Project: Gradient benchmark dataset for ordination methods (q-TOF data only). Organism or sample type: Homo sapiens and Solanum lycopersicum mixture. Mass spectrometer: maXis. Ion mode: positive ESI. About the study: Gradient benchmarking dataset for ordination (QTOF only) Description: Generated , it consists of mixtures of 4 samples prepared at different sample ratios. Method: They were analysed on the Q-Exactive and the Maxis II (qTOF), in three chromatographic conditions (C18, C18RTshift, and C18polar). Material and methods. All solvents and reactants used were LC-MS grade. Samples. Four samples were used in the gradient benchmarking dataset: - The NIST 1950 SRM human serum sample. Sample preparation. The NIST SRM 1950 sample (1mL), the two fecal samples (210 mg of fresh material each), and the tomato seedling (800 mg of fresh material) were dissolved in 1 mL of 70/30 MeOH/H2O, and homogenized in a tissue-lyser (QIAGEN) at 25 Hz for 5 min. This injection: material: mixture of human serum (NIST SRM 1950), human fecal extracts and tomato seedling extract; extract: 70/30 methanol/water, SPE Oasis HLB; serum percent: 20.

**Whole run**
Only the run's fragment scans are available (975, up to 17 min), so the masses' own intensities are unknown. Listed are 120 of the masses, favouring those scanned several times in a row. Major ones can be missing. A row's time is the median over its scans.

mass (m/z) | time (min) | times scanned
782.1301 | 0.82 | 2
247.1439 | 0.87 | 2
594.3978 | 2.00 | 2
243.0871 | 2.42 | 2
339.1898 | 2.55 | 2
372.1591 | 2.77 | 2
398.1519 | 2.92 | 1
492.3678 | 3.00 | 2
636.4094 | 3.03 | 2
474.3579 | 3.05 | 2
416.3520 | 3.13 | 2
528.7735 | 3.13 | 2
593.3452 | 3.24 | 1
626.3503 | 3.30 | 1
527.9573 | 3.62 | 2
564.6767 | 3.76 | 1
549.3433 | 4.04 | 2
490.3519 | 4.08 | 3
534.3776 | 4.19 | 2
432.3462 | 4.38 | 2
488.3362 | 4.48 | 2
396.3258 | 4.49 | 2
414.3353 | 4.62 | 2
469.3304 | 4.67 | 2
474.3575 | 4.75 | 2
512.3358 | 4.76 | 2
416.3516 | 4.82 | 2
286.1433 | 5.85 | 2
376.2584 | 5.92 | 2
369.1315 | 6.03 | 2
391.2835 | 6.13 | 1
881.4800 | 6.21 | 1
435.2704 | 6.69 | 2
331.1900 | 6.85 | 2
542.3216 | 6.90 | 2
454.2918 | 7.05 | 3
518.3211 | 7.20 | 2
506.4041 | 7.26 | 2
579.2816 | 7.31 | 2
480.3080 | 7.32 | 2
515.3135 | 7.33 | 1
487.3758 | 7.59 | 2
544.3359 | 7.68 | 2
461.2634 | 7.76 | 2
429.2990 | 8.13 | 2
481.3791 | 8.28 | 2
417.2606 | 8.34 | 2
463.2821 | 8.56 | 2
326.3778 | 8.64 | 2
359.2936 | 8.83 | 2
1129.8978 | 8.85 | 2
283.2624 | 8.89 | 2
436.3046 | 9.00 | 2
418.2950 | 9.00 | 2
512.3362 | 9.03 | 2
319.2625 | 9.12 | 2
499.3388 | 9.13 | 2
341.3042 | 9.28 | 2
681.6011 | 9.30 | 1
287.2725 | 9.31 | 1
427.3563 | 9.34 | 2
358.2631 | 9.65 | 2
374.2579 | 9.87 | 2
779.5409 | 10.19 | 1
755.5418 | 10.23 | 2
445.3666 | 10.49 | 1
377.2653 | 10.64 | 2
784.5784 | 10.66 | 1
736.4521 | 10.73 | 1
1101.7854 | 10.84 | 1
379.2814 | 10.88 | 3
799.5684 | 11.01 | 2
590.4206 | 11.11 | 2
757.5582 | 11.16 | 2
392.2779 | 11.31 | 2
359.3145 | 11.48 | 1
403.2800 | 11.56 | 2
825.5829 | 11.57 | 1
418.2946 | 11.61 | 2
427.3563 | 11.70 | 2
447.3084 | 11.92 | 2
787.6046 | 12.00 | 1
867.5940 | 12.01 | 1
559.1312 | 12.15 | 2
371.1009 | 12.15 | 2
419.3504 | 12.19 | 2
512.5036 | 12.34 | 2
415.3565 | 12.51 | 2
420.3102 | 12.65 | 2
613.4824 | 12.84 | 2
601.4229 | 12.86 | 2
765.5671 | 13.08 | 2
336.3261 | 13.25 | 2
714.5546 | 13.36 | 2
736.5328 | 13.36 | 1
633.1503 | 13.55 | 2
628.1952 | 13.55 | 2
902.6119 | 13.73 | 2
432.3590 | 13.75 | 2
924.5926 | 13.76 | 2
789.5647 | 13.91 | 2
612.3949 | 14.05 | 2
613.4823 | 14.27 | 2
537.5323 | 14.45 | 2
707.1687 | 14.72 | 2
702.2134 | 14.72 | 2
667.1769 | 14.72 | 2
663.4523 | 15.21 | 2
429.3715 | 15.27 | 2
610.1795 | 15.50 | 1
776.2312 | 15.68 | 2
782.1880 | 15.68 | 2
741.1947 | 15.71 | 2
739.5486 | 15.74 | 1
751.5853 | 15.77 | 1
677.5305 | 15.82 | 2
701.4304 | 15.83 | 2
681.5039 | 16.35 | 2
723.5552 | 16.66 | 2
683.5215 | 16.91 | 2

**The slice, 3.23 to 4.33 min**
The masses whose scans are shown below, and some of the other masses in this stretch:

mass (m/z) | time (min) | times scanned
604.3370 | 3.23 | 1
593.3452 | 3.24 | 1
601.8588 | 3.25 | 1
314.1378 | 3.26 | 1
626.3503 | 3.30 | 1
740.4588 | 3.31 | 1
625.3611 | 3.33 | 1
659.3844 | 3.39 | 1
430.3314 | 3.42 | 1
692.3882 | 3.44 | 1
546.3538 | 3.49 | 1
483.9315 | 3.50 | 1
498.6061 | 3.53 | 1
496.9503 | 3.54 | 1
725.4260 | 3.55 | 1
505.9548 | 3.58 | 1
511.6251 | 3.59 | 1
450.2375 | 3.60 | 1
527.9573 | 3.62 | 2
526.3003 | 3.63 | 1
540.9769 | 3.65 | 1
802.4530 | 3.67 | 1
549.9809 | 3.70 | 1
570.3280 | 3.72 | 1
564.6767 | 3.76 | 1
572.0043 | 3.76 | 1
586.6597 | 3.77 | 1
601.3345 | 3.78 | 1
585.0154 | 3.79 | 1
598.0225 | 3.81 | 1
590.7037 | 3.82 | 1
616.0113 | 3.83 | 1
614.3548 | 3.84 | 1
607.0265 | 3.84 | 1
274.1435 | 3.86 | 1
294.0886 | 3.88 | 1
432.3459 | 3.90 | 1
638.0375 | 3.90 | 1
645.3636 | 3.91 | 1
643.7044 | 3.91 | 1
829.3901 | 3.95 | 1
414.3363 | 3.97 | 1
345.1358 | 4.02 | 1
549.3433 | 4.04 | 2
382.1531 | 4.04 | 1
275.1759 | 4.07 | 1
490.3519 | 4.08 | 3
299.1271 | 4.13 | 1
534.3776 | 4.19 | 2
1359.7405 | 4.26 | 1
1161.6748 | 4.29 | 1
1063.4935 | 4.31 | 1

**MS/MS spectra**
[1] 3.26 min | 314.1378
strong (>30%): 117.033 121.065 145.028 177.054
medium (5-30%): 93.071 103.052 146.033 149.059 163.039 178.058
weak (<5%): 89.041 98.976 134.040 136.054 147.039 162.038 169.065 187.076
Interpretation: [M+H]+, C18H19NO4, COc1cc(C=CC(O)=NCCc2ccc(O)cc2)ccc1O, feruloyltyramine [level 2].
Annotated peaks:
  177.054 C10H9O3+ (C8H11NO lost)
  163.039 C9H7O3+ (C9H13NO lost)
  149.059 C9H9O2+ (*C=Cc1ccc(O)c(OC)c1)
  145.028 C9H5O2+ (C9H15NO2 lost)
  121.065 C8H9O+ (*CCc1ccc(O)cc1)
  117.033 C8H5O+ (C10H15NO3 lost)

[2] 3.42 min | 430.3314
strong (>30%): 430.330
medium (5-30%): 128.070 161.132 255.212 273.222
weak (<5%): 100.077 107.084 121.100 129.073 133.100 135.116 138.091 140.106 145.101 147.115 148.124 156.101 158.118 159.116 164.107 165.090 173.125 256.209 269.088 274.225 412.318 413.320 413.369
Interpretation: Ion formula C27H44NO3+; adduct and structure open. Estimated probability 1.00.
Annotated peaks:
  430.330 precursor
  412.318 C27H42NO2+ (H2O lost)
  273.222 C19H29O+ (C8H15NO2 lost)
  164.107 C10H14NO+
  161.132 C12H17+
  159.116 C12H15+
  158.118 C8H16NO2+
  156.101 C8H14NO2+
  145.101 C11H13+
  140.106 C8H14NO+
  133.100 C10H13+
  128.070 C6H10NO2+

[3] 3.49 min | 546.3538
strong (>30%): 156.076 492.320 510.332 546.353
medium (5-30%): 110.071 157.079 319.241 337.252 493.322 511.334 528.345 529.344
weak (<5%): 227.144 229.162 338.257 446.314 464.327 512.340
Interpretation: Level 2: His-CA | C30H47N3O6 | [M+H]+ | CC(CCC(=O)NC(Cc1c[nH]cn1)C(=O)O)C1CCC2C3C(O)CC4CC(O)CCC4(C)C3CC(O)C12C.
Annotated peaks:
  546.353 precursor
  528.345 C30H46N3O5+ (H2O lost)
  510.332 C30H44N3O4+ (2 H2O lost)
  492.320 C30H42N3O3+ (3 H2O lost)
  464.327 C29H42N3O2+
  446.314 C29H40N3O+
  337.252 C24H33O+
  319.241 C24H31+
  227.144 C16H19O+
  156.076 C6H10N3O2+ (*NC(Cc1c[nH]cn1)C(=O)O)
  110.071 C5H8N3+ histidine immonium

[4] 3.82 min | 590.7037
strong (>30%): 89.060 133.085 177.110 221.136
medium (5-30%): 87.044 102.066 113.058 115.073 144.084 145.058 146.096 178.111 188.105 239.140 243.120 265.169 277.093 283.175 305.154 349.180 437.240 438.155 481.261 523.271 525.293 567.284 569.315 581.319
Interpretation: Fragments with one fitting formula: 146.096 C10H12N+, 89.060 C4H9O2+, 87.044 C4H7O2+.

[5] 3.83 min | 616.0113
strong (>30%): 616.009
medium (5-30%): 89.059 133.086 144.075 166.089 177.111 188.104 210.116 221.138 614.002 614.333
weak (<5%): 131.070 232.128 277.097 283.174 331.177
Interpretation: Fragments with one fitting formula: 133.086 C6H13O3+, 131.070 C6H11O3+, 89.059 C4H9O2+.

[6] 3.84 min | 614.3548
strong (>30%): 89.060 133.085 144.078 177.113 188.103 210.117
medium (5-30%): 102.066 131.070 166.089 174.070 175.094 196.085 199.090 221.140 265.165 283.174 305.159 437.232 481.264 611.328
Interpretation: Fragments with one fitting formula: 131.070 C6H11O3+, 89.060 C4H9O2+.

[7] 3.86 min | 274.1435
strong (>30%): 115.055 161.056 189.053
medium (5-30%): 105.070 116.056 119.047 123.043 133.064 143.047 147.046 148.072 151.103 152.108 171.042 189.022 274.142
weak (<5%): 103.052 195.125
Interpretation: Best ion formula, uncertain: C16H20NO3+. This scan alone may not settle the call.

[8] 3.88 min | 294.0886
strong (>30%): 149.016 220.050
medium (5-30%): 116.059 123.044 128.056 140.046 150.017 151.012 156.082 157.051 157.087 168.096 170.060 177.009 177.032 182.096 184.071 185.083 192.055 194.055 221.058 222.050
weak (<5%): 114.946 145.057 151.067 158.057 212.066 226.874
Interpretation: C15H17ClNO3+; most likely C15H16ClNO3 as [M+H]+. No structure assigned. This scan alone may not settle the call. Estimated probability 0.79.
Annotated peaks:
  185.083 C12H11NO+•
  182.096 C13H12N+ (C2H5ClO3 lost)
  177.032 C7H10ClO3+ (C8H7N lost)
  177.009 C10H6ClO+ (C5H11NO2 lost)
  170.060 C11H8NO+ (C4H9ClO2 lost)
  157.051 C10H7NO+•
  149.016 C9H6Cl+ (C6H11NO3 lost)
  140.046 C4H11ClNO2+ (C11H6O lost)
  123.044 C7H7O2+ (C8H10ClNO lost)

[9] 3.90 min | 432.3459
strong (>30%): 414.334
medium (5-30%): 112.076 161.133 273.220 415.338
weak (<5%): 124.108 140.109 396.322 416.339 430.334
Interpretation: Ion formula C27H46NO3+; adduct and structure open. This scan alone may not settle the call. Estimated probability 0.91.
Annotated peaks:
  414.334 C27H44NO2+ (H2O lost)
  273.220 C19H29O+ (C8H17NO2 lost)
  161.133 C12H17+
  112.076 C6H10NO+

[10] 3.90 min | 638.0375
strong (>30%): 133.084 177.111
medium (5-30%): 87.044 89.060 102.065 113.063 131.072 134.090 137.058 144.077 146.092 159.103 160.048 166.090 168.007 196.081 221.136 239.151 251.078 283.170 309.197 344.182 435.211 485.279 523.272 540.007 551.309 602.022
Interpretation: Fragments with one fitting formula: 89.060 C4H9O2+, 87.044 C4H7O2+.

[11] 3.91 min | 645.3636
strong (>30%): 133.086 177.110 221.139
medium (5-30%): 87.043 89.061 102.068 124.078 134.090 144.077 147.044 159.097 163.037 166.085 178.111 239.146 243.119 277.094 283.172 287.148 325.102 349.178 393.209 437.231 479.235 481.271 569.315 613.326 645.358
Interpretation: Fragments with one fitting formula: 133.086 C6H13O3+, 87.043 C4H7O2+.

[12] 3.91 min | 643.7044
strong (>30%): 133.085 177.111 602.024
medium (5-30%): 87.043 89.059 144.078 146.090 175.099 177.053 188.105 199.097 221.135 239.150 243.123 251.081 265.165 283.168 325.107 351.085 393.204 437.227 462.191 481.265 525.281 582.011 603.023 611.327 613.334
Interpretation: Fragments with one fitting formula: 89.059 C4H9O2+, 87.043 C4H7O2+.

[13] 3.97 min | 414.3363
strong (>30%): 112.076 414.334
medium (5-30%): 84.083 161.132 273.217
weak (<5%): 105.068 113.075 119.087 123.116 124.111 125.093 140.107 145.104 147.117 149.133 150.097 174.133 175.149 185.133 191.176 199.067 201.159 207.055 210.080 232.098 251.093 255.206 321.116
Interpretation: C27H44NO2+; most likely C27H43NO2 as [M+H]+. No structure assigned. This scan alone may not settle the call. Estimated probability 0.72.
Ranked candidates for C27H43NO2 [M+H]+:
  CC(C)CCCC(C)C1CCC2C3CC(=O)C4=CC(=NO)CCC4(C)C3CCC12C, p=0.19
  CC(CC1CCN(C)C1=O)C1CCC2C3CC=C4CC(O)CCC4(C)C3CCC12C, p=0.08
  CC(C)CCCC(C)C1CCC2C3CC(=O)C4=CNC(=O)CCC4(C)C3CCC12C, p=0.07
  CC(CN1CCC(=O)CC1)C1CCC2C3CC=C4CC(O)CCC4(C)C3CCC12C, p=0.05
  none of these, p=0.61
Annotated peaks:
  414.334 precursor
  161.132 C12H17+
  149.133 C11H17+
  147.117 C11H15+
  140.107 C8H14NO+
  123.116 C9H15+
  112.076 C6H10NO+

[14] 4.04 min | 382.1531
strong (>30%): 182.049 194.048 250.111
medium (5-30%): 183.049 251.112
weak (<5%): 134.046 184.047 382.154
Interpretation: Likely CSc1nc(NCC=C(C)C)c2ncn(C3OC(CO)C(O)C3O)c2n1 (C16H23N5O4S, [M+H]+). Estimated probability 0.75.
Ranked candidates for C16H23N5O4S [M+H]+:
  CSc1nc(NCC=C(C)C)c2ncn(C3OC(CO)C(O)C3O)c2n1, p=0.75
  none of these, p=0.25
Annotated peaks:
  382.154 precursor
  194.048 C6H12NO4S+ (C10H12N4 lost)

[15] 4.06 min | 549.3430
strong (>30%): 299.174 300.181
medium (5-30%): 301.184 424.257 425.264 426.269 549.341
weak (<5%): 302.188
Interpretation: C32H45N4O4+; most likely C32H44N4O4 as [M+H]+. No structure assigned. Estimated probability 0.88. Likely class: Tetrapyrroles and derivatives. This scan alone may not settle the call.
Annotated peaks:
  549.341 precursor
  425.264 C25H35N3O3+•
  424.257 C25H34N3O3+ (C7H11NO lost)
  300.181 C18H24N2O2+•
  299.174 C18H23N2O2+

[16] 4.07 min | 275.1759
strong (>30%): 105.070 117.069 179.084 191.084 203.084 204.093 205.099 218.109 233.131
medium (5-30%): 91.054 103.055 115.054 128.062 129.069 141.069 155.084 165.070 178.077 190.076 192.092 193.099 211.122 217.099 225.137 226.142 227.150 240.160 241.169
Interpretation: Fragments with one fitting formula: 141.069 C11H9+, 129.069 C10H9+, 117.069 C9H9+, 115.054 C9H7+, 105.070 C8H9+, 103.055 C8H7+, 91.054 C7H7+.

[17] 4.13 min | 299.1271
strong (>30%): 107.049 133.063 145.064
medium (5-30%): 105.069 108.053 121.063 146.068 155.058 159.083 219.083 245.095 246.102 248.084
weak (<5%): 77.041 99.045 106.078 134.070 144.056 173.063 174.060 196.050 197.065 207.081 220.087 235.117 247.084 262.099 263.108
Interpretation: [M+H]+ of C18H18O4; probably Enterolactone, O=C1OCC(Cc2cccc(O)c2)C1Cc1cccc(O)c1 or a near isomer. Estimated probability 0.88.
Ranked candidates for C18H18O4 [M+H]+:
  Enterolactone, O=C1OCC(Cc2cccc(O)c2)C1Cc1cccc(O)c1, p=0.43
  none of these, p=0.57
Annotated peaks:
  245.095 C18H13O+ (3 H2O lost)
  145.064 C10H9O+ (C8H10O3 lost)
  133.063 C9H9O+ (C9H10O3 lost)
  107.049 C7H7O+ (C11H12O3 lost)
  105.069 C8H9+ (C10H10O4 lost)

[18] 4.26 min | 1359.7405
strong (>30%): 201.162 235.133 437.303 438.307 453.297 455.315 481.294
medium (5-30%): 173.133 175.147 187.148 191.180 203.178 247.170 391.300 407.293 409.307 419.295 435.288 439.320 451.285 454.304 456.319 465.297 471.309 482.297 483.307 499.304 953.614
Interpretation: [M+H]+ of C72H110O24; probably Coreanoside F1, CC1CCC2(C(=O)OC3OC(CO)C(O)C(O)C3O)CCC3(C)C(=CCC4C5(C)CC(O)C(O)C(C)(C(=O)OC6C(O)CC7(C)C(CCC8(C)C7CC=C7C9C(C(=O)OC%10OC(CO)C(O)C(O)C%10O)(CCC(C)C9(C)O)CCC78C)C6(CO)C(=O)O)C5CCC43C)C2C1(C)O or a near isomer. Estimated probability 0.84.
Ranked candidates for C72H110O24 [M+H]+:
  Coreanoside F1, CC1CCC2(C(=O)OC3OC(CO)C(O)C(O)C3O)CCC3(C)C(=CCC4C5(C)CC(O)C(O)C(C)(C(=O)OC6C(O)CC7(C)C(CCC8(C)C7CC=C7C9C(C(=O)OC%10OC(CO)C(O)C(O)C%10O)(CCC(C)C9(C)O)CCC78C)C6(CO)C(=O)O)C5CCC43C)C2C1(C)O, p=0.26
  CC1(C)CCC2(C(=O)OC3OC(CO)C(O)C(O)C3O)CCC3(C)C(=CCC4C5(C)CC(O)C(O)C(C)(C(=O)OC6C(O)CC7(C)C(CCC8(C)C7CC=C7C9C(O)C(C)(C)CCC9(C(=O)OC9OC(CO)C(O)C(O)C9O)CCC78C)C6(CO)C(=O)O)C5CCC43C)C2C1O, p=0.07
  none of these, p=0.67
Annotated peaks:
  499.304 C30H43O6+
  483.307 C30H43O5+
  481.294 C30H41O5+
  471.309 C29H43O5+
  465.297 C30H41O4+
  455.315 C29H43O4+
  453.297 C29H41O4+
  451.285 C29H39O4+
  439.320 C29H43O3+
  437.303 C29H41O3+
  435.288 C29H39O3+
  419.295 C29H39O2+
  409.307 C28H41O2+
  407.293 C28H39O2+
  391.300 C28H39O+
  247.170 C16H23O2+
  235.133 C14H19O3+
  203.178 C15H23+
  201.162 C15H21+
  191.180 C14H23+
  187.148 C14H19+
  175.147 C13H19+
  173.133 C13H17+

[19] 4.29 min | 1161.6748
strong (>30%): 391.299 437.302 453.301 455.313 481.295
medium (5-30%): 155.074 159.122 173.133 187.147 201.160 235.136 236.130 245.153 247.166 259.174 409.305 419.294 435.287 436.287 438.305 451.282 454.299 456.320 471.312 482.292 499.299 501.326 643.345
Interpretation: Fragments with one fitting formula: 173.133 C13H17+.

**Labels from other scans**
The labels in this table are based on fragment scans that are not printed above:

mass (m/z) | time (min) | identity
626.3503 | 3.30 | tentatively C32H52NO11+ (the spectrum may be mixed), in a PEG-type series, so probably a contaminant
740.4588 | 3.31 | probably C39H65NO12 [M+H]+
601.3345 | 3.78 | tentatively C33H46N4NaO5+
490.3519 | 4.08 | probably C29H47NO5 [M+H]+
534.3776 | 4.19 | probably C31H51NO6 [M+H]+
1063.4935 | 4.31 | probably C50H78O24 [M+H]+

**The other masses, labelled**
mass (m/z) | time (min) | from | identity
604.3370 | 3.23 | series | probably a PEG-type polymer or detergent, one of a series 44.026 Da apart in neutral mass
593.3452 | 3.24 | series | probably a PEG-type polymer or detergent, one of a series 44.026 Da apart in neutral mass
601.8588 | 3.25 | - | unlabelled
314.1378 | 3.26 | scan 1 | putatively feruloyltyramine, C18H19NO4 [M+H]+
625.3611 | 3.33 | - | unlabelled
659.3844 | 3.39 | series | probably a PEG-type polymer or detergent, one of a series 44.026 Da apart in neutral mass
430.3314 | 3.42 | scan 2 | C27H44NO3+
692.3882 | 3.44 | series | probably a PEG-type polymer or detergent, one of a series 44.026 Da apart in neutral mass
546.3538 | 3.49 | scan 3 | putatively His-CA, C30H47N3O6 [M+H]+
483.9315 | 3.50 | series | probably a PEG-type polymer or detergent, one of a series 44.026 Da apart in neutral mass
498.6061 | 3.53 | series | probably a PEG-type polymer or detergent, one of a series 44.026 Da apart in neutral mass
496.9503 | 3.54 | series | probably a PEG-type polymer or detergent, one of a series 44.026 Da apart in neutral mass
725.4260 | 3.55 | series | probably a PEG-type polymer or detergent, one of a series 44.026 Da apart in neutral mass
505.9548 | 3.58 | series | probably a PEG-type polymer or detergent, one of a series 44.026 Da apart in neutral mass
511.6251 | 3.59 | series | probably a PEG-type polymer or detergent, one of a series 44.026 Da apart in neutral mass
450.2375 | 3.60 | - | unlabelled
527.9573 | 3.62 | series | probably a PEG-type polymer or detergent, one of a series 44.026 Da apart in neutral mass
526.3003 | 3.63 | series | probably a PEG-type polymer or detergent, one of a series 44.026 Da apart in neutral mass
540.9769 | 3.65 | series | probably a PEG-type polymer or detergent, one of a series 44.026 Da apart in neutral mass
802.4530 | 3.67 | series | probably a PEG-type polymer or detergent, one of a series 44.026 Da apart in neutral mass
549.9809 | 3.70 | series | probably a PEG-type polymer or detergent, one of a series 44.026 Da apart in neutral mass
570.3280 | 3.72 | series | probably a PEG-type polymer or detergent, one of a series 44.026 Da apart in neutral mass
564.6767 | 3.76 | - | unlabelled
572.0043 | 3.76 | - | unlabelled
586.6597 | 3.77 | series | probably a PEG-type polymer or detergent, one of a series 44.026 Da apart in neutral mass
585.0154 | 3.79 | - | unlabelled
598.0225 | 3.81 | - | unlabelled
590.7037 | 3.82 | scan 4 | unlabelled
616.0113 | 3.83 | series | probably a PEG-type polymer or detergent, one of a series 44.026 Da apart in neutral mass
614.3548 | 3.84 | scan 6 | unlabelled
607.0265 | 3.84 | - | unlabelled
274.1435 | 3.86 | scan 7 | tentatively C16H20NO3+
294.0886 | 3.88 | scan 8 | probably C15H16ClNO3 [M+H]+
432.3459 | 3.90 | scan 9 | probably C27H46NO3+
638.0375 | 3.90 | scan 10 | unlabelled
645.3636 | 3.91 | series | probably a PEG-type polymer or detergent, one of a series 44.026 Da apart in neutral mass
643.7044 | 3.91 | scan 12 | unlabelled
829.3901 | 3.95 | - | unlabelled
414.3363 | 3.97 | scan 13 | probably C27H43NO2 [M+H]+
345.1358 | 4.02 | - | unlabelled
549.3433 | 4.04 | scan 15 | probably C32H44N4O4 [M+H]+
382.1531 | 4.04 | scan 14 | likely CSc1nc(NCC=C(C)C)c2ncn(C3OC(CO)C(O)C3O)c2n1, C16H23N5O4S [M+H]+
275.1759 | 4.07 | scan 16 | unlabelled
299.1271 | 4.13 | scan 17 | likely Enterolactone or an isomer, C18H18O4 [M+H]+
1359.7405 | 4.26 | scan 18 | likely Coreanoside F1 or an isomer, C72H110O24 [M+H]+
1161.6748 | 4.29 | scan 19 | unlabelled